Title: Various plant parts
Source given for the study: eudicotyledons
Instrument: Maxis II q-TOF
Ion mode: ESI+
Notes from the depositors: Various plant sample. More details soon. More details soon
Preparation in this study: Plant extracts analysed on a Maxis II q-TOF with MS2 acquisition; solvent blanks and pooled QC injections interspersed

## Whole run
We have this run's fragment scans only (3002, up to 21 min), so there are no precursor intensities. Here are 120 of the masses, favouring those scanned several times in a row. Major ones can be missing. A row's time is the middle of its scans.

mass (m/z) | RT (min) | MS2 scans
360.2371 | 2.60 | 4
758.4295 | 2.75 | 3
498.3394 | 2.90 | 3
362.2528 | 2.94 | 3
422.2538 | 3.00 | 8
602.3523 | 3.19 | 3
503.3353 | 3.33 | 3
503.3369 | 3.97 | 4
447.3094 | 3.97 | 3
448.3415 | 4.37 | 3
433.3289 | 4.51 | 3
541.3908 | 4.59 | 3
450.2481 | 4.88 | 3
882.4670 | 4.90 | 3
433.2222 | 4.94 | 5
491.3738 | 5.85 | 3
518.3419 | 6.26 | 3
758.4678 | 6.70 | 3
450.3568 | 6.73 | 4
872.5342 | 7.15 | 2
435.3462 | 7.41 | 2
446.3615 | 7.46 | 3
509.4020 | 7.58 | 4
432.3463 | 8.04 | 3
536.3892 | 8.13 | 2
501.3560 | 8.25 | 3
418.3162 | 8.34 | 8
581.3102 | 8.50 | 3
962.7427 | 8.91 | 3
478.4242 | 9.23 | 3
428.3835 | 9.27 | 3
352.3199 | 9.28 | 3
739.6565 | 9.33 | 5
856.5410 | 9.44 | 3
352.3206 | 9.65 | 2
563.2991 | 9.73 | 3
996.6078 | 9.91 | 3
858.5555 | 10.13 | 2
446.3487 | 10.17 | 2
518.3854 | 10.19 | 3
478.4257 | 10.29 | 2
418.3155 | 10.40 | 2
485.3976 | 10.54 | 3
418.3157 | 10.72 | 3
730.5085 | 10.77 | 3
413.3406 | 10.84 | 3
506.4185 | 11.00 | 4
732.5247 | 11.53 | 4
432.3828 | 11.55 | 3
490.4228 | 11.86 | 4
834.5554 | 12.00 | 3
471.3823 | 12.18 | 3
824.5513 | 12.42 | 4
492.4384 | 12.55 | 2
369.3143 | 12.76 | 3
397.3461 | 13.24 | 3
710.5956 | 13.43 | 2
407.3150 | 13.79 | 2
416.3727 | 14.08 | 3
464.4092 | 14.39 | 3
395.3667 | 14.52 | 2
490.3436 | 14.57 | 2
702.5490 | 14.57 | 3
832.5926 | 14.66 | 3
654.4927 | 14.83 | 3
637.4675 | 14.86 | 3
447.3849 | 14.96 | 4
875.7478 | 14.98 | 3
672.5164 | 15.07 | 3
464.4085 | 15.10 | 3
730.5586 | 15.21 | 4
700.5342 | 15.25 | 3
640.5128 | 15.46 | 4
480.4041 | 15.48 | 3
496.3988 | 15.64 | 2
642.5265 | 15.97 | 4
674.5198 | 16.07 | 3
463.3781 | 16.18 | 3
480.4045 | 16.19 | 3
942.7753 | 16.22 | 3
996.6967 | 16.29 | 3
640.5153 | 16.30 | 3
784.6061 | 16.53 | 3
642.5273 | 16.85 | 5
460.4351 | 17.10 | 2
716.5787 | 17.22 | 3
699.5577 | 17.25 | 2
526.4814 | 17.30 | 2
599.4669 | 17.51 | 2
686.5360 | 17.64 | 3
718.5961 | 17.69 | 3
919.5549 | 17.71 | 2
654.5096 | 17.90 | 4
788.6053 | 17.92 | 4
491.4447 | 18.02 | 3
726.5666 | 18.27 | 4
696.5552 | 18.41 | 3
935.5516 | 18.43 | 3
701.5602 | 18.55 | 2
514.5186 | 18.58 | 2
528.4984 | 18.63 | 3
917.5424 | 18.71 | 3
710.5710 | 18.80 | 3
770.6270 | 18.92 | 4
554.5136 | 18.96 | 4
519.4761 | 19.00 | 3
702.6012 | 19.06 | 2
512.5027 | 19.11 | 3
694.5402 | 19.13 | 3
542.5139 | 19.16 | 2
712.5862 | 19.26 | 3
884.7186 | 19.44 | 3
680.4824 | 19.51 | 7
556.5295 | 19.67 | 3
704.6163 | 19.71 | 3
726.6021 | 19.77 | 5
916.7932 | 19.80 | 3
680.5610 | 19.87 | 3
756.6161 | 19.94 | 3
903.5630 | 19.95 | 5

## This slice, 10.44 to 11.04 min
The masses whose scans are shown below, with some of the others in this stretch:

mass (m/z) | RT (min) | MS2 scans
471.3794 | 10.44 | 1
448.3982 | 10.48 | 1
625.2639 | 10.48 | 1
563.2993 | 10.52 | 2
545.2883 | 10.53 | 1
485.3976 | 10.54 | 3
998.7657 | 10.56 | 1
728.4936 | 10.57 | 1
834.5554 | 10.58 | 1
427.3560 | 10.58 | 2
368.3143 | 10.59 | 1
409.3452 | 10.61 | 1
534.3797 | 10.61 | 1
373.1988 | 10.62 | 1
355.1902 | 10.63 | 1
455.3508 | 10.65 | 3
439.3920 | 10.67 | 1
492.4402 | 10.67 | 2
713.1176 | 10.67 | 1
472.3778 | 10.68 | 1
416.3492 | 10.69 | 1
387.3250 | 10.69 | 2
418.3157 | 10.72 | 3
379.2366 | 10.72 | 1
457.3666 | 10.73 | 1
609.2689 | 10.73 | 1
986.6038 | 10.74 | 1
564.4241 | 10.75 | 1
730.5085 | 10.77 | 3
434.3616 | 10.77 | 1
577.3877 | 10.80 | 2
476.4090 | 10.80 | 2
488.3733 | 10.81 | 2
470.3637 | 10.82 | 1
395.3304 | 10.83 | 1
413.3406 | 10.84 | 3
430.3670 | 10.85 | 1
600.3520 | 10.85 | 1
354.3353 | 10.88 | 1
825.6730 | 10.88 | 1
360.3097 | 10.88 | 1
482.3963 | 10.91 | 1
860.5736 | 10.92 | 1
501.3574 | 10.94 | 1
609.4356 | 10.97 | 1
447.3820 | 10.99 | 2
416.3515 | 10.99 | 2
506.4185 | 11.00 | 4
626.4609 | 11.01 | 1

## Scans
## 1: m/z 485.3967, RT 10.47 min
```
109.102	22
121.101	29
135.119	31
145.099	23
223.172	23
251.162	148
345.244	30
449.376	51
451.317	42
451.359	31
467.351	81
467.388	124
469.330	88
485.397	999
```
Ion formula probably C32H53O3+.
Peak formulas, by exact mass:
109.102 C8H13+
145.099 C11H13+
251.162 C15H23O3+
345.244 C22H33O3+
449.376 C32H49O+ (loss of 2 H2O)
451.359 C31H47O2+
467.388 C32H51O2+ (loss of H2O)
485.397 C32H53O3+ (precursor)

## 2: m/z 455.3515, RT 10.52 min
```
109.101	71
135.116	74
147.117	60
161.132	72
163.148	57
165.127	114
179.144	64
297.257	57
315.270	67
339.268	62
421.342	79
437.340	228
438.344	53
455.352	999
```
The ion is C30H47O3+.
Peak formulas, by exact mass:
109.101 C8H13+
165.127 C11H17O+
179.144 C12H19O+
297.257 C22H33+
315.270 C22H35O+
339.268 C24H35O+
437.340 C30H45O2+ (loss of H2O)
455.352 C30H47O3+ (precursor)

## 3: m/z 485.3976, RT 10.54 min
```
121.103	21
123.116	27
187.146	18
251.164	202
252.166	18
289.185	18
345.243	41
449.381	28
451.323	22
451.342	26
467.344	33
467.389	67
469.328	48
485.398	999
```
Ion formula probably C32H53O3+.
Chance of each structure for C32H54O4 [M+H-H2O]+:
C=C1C(=CC=C2CCCC3(C)C2CCC3C(CCCC(C)(C)O)CCCC(C)(C)O)CC(O)CC1O (13%)
something else (87%)
Peak formulas, by exact mass:
187.146 C14H19+
251.164 C15H23O3+
345.243 C22H33O3+
449.381 C32H49O+ (loss of 2 H2O)
467.389 C32H51O2+ (loss of H2O)
485.398 C32H53O3+ (precursor)

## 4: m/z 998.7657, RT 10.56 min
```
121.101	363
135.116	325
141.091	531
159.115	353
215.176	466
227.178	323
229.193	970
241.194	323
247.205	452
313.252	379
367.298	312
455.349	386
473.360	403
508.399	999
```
Unassigned.

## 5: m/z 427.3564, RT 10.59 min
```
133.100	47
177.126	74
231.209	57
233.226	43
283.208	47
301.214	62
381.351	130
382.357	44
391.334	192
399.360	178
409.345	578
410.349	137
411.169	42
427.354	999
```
Ion formula probably C29H47O2+.
Peak formulas, by exact mass:
177.126 C12H17O+
231.209 C17H27+
233.226 C17H29+
283.208 C20H27O+
301.214 C20H29O2+
381.351 C28H45+ (loss of CH2O2)
391.334 C29H43+ (loss of 2 H2O)
399.360 C28H47O+ (loss of CO)
409.345 C29H45O+ (loss of H2O)
427.354 C29H47O2+ (precursor)

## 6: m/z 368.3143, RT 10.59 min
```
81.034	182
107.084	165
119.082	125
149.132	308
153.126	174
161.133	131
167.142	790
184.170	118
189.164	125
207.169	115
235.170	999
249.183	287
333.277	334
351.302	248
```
Losses from the precursor: H2O + NH3 to 333.277. Candidate ion formulas, none certain: C22H42NO3+, score 0.45.

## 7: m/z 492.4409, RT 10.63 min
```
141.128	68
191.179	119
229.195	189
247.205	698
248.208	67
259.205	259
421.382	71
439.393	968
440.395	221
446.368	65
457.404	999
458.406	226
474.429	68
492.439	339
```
C31H58NO3+; most likely C31H54O3 as [M+NH4]+. No structure assigned.
Peak formulas, by exact mass:
141.128 C9H17O+
191.179 C14H23+
229.195 C17H25+
247.205 C17H27O+
259.205 C18H27O+
421.382 C31H49+
439.393 C31H51O+ (loss of 2 H2O + NH3)
457.404 C31H53O2+ (loss of H2O + NH3)
474.429 C31H56NO2+ (loss of H2O)
492.439 C31H58NO3+ (precursor)

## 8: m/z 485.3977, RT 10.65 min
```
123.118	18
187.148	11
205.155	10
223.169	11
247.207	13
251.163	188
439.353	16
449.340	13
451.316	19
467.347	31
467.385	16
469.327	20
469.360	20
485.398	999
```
Ion formula probably C32H53O3+. This scan alone may not settle the call.
Peak formulas, by exact mass:
187.148 C14H19+
223.169 C14H23O2+
247.207 C17H27O+
251.163 C15H23O3+
439.353 C30H47O2+ (loss of C2H6O)
467.385 C32H51O2+ (loss of H2O)
485.398 C32H53O3+ (precursor)

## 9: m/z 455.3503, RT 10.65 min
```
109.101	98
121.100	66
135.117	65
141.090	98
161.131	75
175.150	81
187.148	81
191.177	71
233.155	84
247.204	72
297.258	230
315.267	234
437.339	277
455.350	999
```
The ion is C30H47O3+.
Peak formulas, by exact mass:
109.101 C8H13+
141.090 C8H13O2+
187.148 C14H19+
191.177 C14H23+
233.155 C15H21O2+
247.204 C17H27O+
297.258 C22H33+
315.267 C22H35O+
437.339 C30H45O2+ (loss of H2O)
455.350 C30H47O3+ (precursor)

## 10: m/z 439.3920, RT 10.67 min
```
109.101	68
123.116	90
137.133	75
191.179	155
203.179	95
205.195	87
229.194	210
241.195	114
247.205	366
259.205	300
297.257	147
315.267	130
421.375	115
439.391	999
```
Elutes with scan 7, and the two masses fit one molecule, C31H54O3, as [M+NH4]+ there and [M+H-2H2O]+ here. The ion is then C31H51O+.
Peak formulas, by exact mass:
109.101 C8H13+
137.133 C10H17+
191.179 C14H23+
203.179 C15H23+
205.195 C15H25+
229.194 C17H25+
241.195 C18H25+
247.205 C17H27O+
259.205 C18H27O+
297.257 C22H33+
315.267 C22H35O+
439.391 C31H51O+ (precursor)

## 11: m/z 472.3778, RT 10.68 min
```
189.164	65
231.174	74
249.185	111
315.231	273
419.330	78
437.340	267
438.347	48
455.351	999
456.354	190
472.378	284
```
C30H50NO3+; most likely C30H46O3 as [M+NH4]+. No structure assigned.
Peak formulas, by exact mass:
189.164 C14H21+
231.174 C16H23O+
249.185 C16H25O2+
315.231 C21H31O2+
419.330 C30H43O+ (loss of 2 H2O + NH3)
437.340 C30H45O2+ (loss of H2O + NH3)
455.351 C30H47O3+ (loss of NH3)
472.378 C30H50NO3+ (precursor)

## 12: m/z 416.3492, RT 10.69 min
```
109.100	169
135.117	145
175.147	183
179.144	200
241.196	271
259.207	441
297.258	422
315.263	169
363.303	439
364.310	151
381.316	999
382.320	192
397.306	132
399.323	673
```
C27H46NO2+; most likely C27H42O2 as [M+NH4]+. No structure assigned.
Peak formulas, by exact mass:
109.100 C8H13+
179.144 C12H19O+
241.196 C18H25+
259.207 C18H27O+
297.258 C22H33+
363.303 C27H39+ (loss of 2 H2O + NH3)
381.316 C27H41O+ (loss of H2O + NH3)
399.323 C27H43O2+ (loss of NH3)

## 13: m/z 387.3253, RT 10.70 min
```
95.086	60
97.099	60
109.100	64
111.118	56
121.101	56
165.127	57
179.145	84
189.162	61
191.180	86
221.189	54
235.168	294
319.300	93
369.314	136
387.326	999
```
C26H43O2+; most likely C26H42O2 as [M+H]+. No structure assigned. This scan alone may not settle the call.
Peak formulas, by exact mass:
95.086 C7H11+
97.099 C7H13+
109.100 C8H13+
111.118 C8H15+
165.127 C11H17O+
179.145 C12H19O+
189.162 C14H21+
191.180 C14H23+
221.189 C15H25O+
235.168 C15H23O2+
319.300 C22H39O+ (loss of C4H4O)
369.314 C26H41O+ (loss of H2O)
387.326 C26H43O2+ (precursor)

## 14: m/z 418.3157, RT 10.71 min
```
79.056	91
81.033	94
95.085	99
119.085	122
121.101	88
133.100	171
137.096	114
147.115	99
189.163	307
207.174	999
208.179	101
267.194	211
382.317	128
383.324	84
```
Fragments with one fitting formula: 79.056 C6H7+.

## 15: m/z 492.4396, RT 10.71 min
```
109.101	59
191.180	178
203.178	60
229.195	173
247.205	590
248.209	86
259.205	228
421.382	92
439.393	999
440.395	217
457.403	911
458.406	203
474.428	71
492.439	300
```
C31H58NO3+; most likely C31H54O3 as [M+NH4]+. No structure assigned.
Peak formulas, by exact mass:
109.101 C8H13+
191.180 C14H23+
203.178 C15H23+
229.195 C17H25+
247.205 C17H27O+
259.205 C18H27O+
421.382 C31H49+
439.393 C31H51O+ (loss of 2 H2O + NH3)
457.403 C31H53O2+ (loss of H2O + NH3)
474.428 C31H56NO2+ (loss of H2O)
492.439 C31H58NO3+ (precursor)

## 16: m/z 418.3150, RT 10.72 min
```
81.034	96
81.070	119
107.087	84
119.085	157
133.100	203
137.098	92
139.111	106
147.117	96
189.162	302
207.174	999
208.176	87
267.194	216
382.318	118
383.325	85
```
Fragments with one fitting formula: 107.087 C8H11+.

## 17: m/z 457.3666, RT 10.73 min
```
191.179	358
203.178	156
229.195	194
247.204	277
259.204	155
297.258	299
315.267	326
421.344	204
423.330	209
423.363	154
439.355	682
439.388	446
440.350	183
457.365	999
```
The ion is C30H49O3+.
Peak formulas, by exact mass:
191.179 C14H23+
203.178 C15H23+
229.195 C17H25+
247.204 C17H27O+
259.204 C18H27O+
297.258 C22H33+
315.267 C22H35O+
421.344 C30H45O+ (loss of 2 H2O)
439.355 C30H47O2+ (loss of H2O)
457.365 C30H49O3+ (precursor)

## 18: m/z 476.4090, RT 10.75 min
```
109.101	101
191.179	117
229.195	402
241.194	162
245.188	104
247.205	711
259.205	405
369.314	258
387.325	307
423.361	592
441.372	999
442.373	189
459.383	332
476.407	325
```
C30H54NO3+; most likely C30H50O3 as [M+NH4]+. No structure assigned.
Peak formulas, by exact mass:
109.101 C8H13+
191.179 C14H23+
229.195 C17H25+
241.194 C18H25+
245.188 C17H25O+
247.205 C17H27O+
259.205 C18H27O+
387.325 C26H43O2+ (loss of C4H11NO)
423.361 C30H47O+ (loss of 2 H2O + NH3)
441.372 C30H49O2+ (loss of H2O + NH3)
459.383 C30H51O3+ (loss of NH3)
476.407 C30H54NO3+ (precursor)

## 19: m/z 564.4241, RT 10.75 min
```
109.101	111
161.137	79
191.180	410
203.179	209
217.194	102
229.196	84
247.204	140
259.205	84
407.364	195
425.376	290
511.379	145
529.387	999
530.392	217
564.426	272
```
C33H58NO6+; most likely C33H54O6 as [M+NH4]+. No structure assigned.
Peak formulas, by exact mass:
109.101 C8H13+
191.180 C14H23+
203.179 C15H23+
217.194 C16H25+
229.196 C17H25+
247.204 C17H27O+
259.205 C18H27O+
407.364 C30H47+
425.376 C30H49O+
511.379 C33H51O4+ (loss of 2 H2O + NH3)
529.387 C33H53O5+ (loss of H2O + NH3)
564.426 C33H58NO6+ (precursor)

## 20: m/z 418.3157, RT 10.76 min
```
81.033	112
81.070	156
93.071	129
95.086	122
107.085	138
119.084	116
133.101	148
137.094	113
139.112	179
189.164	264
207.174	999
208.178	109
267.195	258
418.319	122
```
Fragments with one fitting formula: 93.071 C7H9+.

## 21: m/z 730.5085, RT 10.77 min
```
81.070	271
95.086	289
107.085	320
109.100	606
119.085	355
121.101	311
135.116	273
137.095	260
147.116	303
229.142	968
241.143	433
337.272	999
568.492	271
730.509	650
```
Candidate ion formulas, none certain: C39H72NO11+, score 0.15.

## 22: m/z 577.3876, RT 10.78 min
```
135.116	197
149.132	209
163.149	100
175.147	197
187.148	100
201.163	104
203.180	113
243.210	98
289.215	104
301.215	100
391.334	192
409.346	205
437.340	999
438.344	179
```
Ion formula probably C37H53O5+.
Peak formulas, by exact mass:
187.148 C14H19+
201.163 C15H21+
203.180 C15H23+
243.210 C18H27+
289.215 C19H29O2+
301.215 C20H29O2+
391.334 C29H43+
409.346 C29H45O+
437.340 C30H45O2+

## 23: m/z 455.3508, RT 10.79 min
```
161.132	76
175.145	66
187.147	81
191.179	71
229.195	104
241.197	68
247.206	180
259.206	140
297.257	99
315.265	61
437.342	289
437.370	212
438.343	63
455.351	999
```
The ion is C30H47O3+.
Peak formulas, by exact mass:
187.147 C14H19+
191.179 C14H23+
229.195 C17H25+
241.197 C18H25+
247.206 C17H27O+
259.206 C18H27O+
297.257 C22H33+
315.265 C22H35O+
437.342 C30H45O2+ (loss of H2O)
455.351 C30H47O3+ (precursor)

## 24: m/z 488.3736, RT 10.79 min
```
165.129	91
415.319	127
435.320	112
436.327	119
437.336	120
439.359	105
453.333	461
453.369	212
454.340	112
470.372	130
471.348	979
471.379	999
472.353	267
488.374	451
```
Ion formula probably C30H50NO4+.

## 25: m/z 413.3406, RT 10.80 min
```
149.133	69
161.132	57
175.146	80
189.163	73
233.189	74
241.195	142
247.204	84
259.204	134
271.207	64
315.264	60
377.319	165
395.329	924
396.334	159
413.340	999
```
Ion formula probably C28H45O2+.
Peak formulas, by exact mass:
189.163 C14H21+
233.189 C16H25O+
241.195 C18H25+
247.204 C17H27O+
259.204 C18H27O+
271.207 C19H27O+
315.264 C22H35O+ (loss of C6H10O)
377.319 C28H41+ (loss of 2 H2O)
395.329 C28H43O+ (loss of H2O)
413.340 C28H45O2+ (precursor)

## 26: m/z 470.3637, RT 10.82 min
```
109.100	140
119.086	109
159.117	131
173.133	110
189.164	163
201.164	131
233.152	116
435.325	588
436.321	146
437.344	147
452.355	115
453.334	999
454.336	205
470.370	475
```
Ion formula probably C30H48NO3+.
Peak formulas, by exact mass:
109.100 C8H13+
119.086 C9H11+
173.133 C13H17+
189.164 C14H21+
201.164 C15H21+
233.152 C15H21O2+
435.325 C30H43O2+ (loss of H2O + NH3)
436.321 C29H42NO2+
452.355 C30H46NO2+ (loss of H2O)
453.334 C30H45O3+ (loss of NH3)

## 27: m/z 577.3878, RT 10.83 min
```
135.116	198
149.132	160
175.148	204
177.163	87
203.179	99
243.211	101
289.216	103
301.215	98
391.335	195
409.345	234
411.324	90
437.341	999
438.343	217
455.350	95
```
Ion formula probably C37H53O5+.
Peak formulas, by exact mass:
177.163 C13H21+
203.179 C15H23+
243.211 C18H27+
289.216 C19H29O2+
301.215 C20H29O2+
391.335 C29H43+
409.345 C29H45O+
411.324 C28H43O2+
437.341 C30H45O2+
455.350 C30H47O3+

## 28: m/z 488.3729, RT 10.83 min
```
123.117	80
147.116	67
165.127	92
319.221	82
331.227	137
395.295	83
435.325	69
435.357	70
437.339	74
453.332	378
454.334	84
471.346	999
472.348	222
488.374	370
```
C30H50NO4+; most likely C30H46O4 as [M+NH4]+. No structure assigned.
Peak formulas, by exact mass:
165.127 C11H17O+
331.227 C21H31O3+
395.295 C27H39O2+
435.325 C30H43O2+ (loss of 2 H2O + NH3)
453.332 C30H45O3+ (loss of H2O + NH3)
471.346 C30H47O4+ (loss of NH3)
488.374 C30H50NO4+ (precursor)

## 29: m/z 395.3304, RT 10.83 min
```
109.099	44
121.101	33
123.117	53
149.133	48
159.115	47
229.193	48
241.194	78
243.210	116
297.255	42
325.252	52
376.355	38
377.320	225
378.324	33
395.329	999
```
Ion formula probably C28H43O+.
Peak formulas, by exact mass:
109.099 C8H13+
229.193 C17H25+
241.194 C18H25+
243.210 C18H27+
297.255 C22H33+ (loss of C6H10O)
325.252 C23H33O+ (loss of C5H10)
377.320 C28H41+ (loss of H2O)
395.329 C28H43O+ (precursor)

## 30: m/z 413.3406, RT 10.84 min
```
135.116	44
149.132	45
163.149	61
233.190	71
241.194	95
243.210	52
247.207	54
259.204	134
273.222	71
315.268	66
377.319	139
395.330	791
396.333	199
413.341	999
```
Ion formula probably C28H45O2+.
Peak formulas, by exact mass:
233.190 C16H25O+
241.194 C18H25+
243.210 C18H27+
247.207 C17H27O+
259.204 C18H27O+
273.222 C19H29O+
315.268 C22H35O+ (loss of C6H10O)
377.319 C28H41+ (loss of 2 H2O)
395.330 C28H43O+ (loss of H2O)
413.341 C28H45O2+ (precursor)

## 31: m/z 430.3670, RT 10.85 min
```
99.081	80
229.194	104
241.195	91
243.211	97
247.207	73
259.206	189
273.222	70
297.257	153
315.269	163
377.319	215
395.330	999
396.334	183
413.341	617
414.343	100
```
The ion is C28H48NO2+.
Peak formulas, by exact mass:
99.081 C6H11O+
229.194 C17H25+
241.195 C18H25+
243.211 C18H27+
247.207 C17H27O+
259.206 C18H27O+
273.222 C19H29O+
297.257 C22H33+
315.269 C22H35O+
377.319 C28H41+ (loss of 2 H2O + NH3)
395.330 C28H43O+ (loss of H2O + NH3)
413.341 C28H45O2+ (loss of NH3)

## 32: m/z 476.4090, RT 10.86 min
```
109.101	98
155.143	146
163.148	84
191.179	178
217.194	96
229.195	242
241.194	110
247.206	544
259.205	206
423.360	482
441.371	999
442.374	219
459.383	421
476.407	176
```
C30H54NO3+; most likely C30H50O3 as [M+NH4]+. No structure assigned.
Peak formulas, by exact mass:
109.101 C8H13+
155.143 C10H19O+
191.179 C14H23+
217.194 C16H25+
229.195 C17H25+
241.194 C18H25+
247.206 C17H27O+
259.205 C18H27O+
423.360 C30H47O+ (loss of 2 H2O + NH3)
441.371 C30H49O2+ (loss of H2O + NH3)
459.383 C30H51O3+ (loss of NH3)
476.407 C30H54NO3+ (precursor)

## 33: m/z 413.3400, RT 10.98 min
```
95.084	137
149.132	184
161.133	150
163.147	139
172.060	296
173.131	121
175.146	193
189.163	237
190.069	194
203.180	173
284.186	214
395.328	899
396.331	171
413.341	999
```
The ion is C28H45O2+.
Chance of each structure for C28H44O2 [M+H]+:
CC1C(=O)CCC2C1(C)CCC1C2(C)CCC2(C)C3CC(=O)CCC3(C)CCC12C (15%)
CC1(C)CCC23CCC4(C)C(CCC5C6(C)CCC(=O)CC6CCC54C)C2C1OC3 (in silico) (3%)
something else (82%)
Peak formulas, by exact mass:
95.084 C7H11+
173.131 C13H17+
189.163 C14H21+
203.180 C15H23+
395.328 C28H43O+ (loss of H2O)
413.341 C28H45O2+ (precursor)

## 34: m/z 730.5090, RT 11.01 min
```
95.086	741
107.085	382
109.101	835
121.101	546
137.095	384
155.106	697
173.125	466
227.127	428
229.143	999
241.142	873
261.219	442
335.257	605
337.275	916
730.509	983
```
Candidate ion formulas, none certain: C39H72NO11+, score 0.14.

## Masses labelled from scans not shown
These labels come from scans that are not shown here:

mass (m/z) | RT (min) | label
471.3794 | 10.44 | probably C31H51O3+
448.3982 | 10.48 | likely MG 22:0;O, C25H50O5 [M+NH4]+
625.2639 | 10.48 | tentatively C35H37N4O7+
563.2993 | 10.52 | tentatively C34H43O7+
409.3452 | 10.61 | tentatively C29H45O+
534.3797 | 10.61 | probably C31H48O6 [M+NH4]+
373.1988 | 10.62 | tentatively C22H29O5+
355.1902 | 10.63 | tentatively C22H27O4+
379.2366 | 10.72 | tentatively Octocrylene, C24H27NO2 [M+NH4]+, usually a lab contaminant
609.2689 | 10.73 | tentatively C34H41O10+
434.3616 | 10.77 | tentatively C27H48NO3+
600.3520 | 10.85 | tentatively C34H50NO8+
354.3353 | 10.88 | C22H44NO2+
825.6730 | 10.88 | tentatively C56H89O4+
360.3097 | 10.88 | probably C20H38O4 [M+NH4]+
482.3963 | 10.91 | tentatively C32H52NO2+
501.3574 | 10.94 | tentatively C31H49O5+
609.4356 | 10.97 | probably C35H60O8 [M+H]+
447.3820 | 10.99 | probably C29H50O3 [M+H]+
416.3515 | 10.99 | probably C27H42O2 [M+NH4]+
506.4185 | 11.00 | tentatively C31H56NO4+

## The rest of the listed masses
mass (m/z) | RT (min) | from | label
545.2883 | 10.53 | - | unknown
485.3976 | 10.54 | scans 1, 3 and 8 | tentatively C32H53O3+
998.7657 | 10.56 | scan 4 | unknown
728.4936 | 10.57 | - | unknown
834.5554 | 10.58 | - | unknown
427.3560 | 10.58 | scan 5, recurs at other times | tentatively C29H47O2+ (perhaps background, or a peak's tail)
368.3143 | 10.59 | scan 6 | unknown
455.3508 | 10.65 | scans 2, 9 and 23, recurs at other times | C30H47O3+ (perhaps background, or a peak's tail)
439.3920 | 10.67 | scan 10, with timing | probably [M+H-2H2O]+ of the molecule that gives 492.4402 (C31H54O3)
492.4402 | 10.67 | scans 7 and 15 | probably C31H54O3 [M+NH4]+
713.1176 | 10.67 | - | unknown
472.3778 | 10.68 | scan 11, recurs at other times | probably C30H46O3 [M+NH4]+ (perhaps background, or a peak's tail)
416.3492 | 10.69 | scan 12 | probably C27H42O2 [M+NH4]+
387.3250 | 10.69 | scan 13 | probably C26H42O2 [M+H]+
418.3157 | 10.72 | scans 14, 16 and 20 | unknown
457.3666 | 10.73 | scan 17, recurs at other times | C30H49O3+ (perhaps background, or a peak's tail)
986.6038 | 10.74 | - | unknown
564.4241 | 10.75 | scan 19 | probably C33H54O6 [M+NH4]+
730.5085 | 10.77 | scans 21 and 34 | unknown
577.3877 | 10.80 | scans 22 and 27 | tentatively C37H53O5+
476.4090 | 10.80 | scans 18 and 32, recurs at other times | probably C30H50O3 [M+NH4]+ (perhaps background, or a peak's tail)
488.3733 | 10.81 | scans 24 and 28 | probably C30H46O4 [M+NH4]+
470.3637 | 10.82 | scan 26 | tentatively C30H48NO3+
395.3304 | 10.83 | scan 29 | tentatively C28H43O+
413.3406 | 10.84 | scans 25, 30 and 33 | tentatively C28H45O2+
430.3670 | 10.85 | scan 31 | C28H48NO2+
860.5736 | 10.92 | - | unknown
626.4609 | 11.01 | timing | probably [M+NH4]+ of the molecule that gives 609.4356 (C35H60O8)

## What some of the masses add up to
- At 10.67 min, 2 masses probably come from one molecule, C31H54O3: 492.4402 [M+NH4]+ and 439.3920 [M+H-2H2O]+.
- At 10.97 min, 2 masses probably come from one molecule, C35H60O8: 609.4356 [M+H]+ and 626.4609 [M+NH4]+.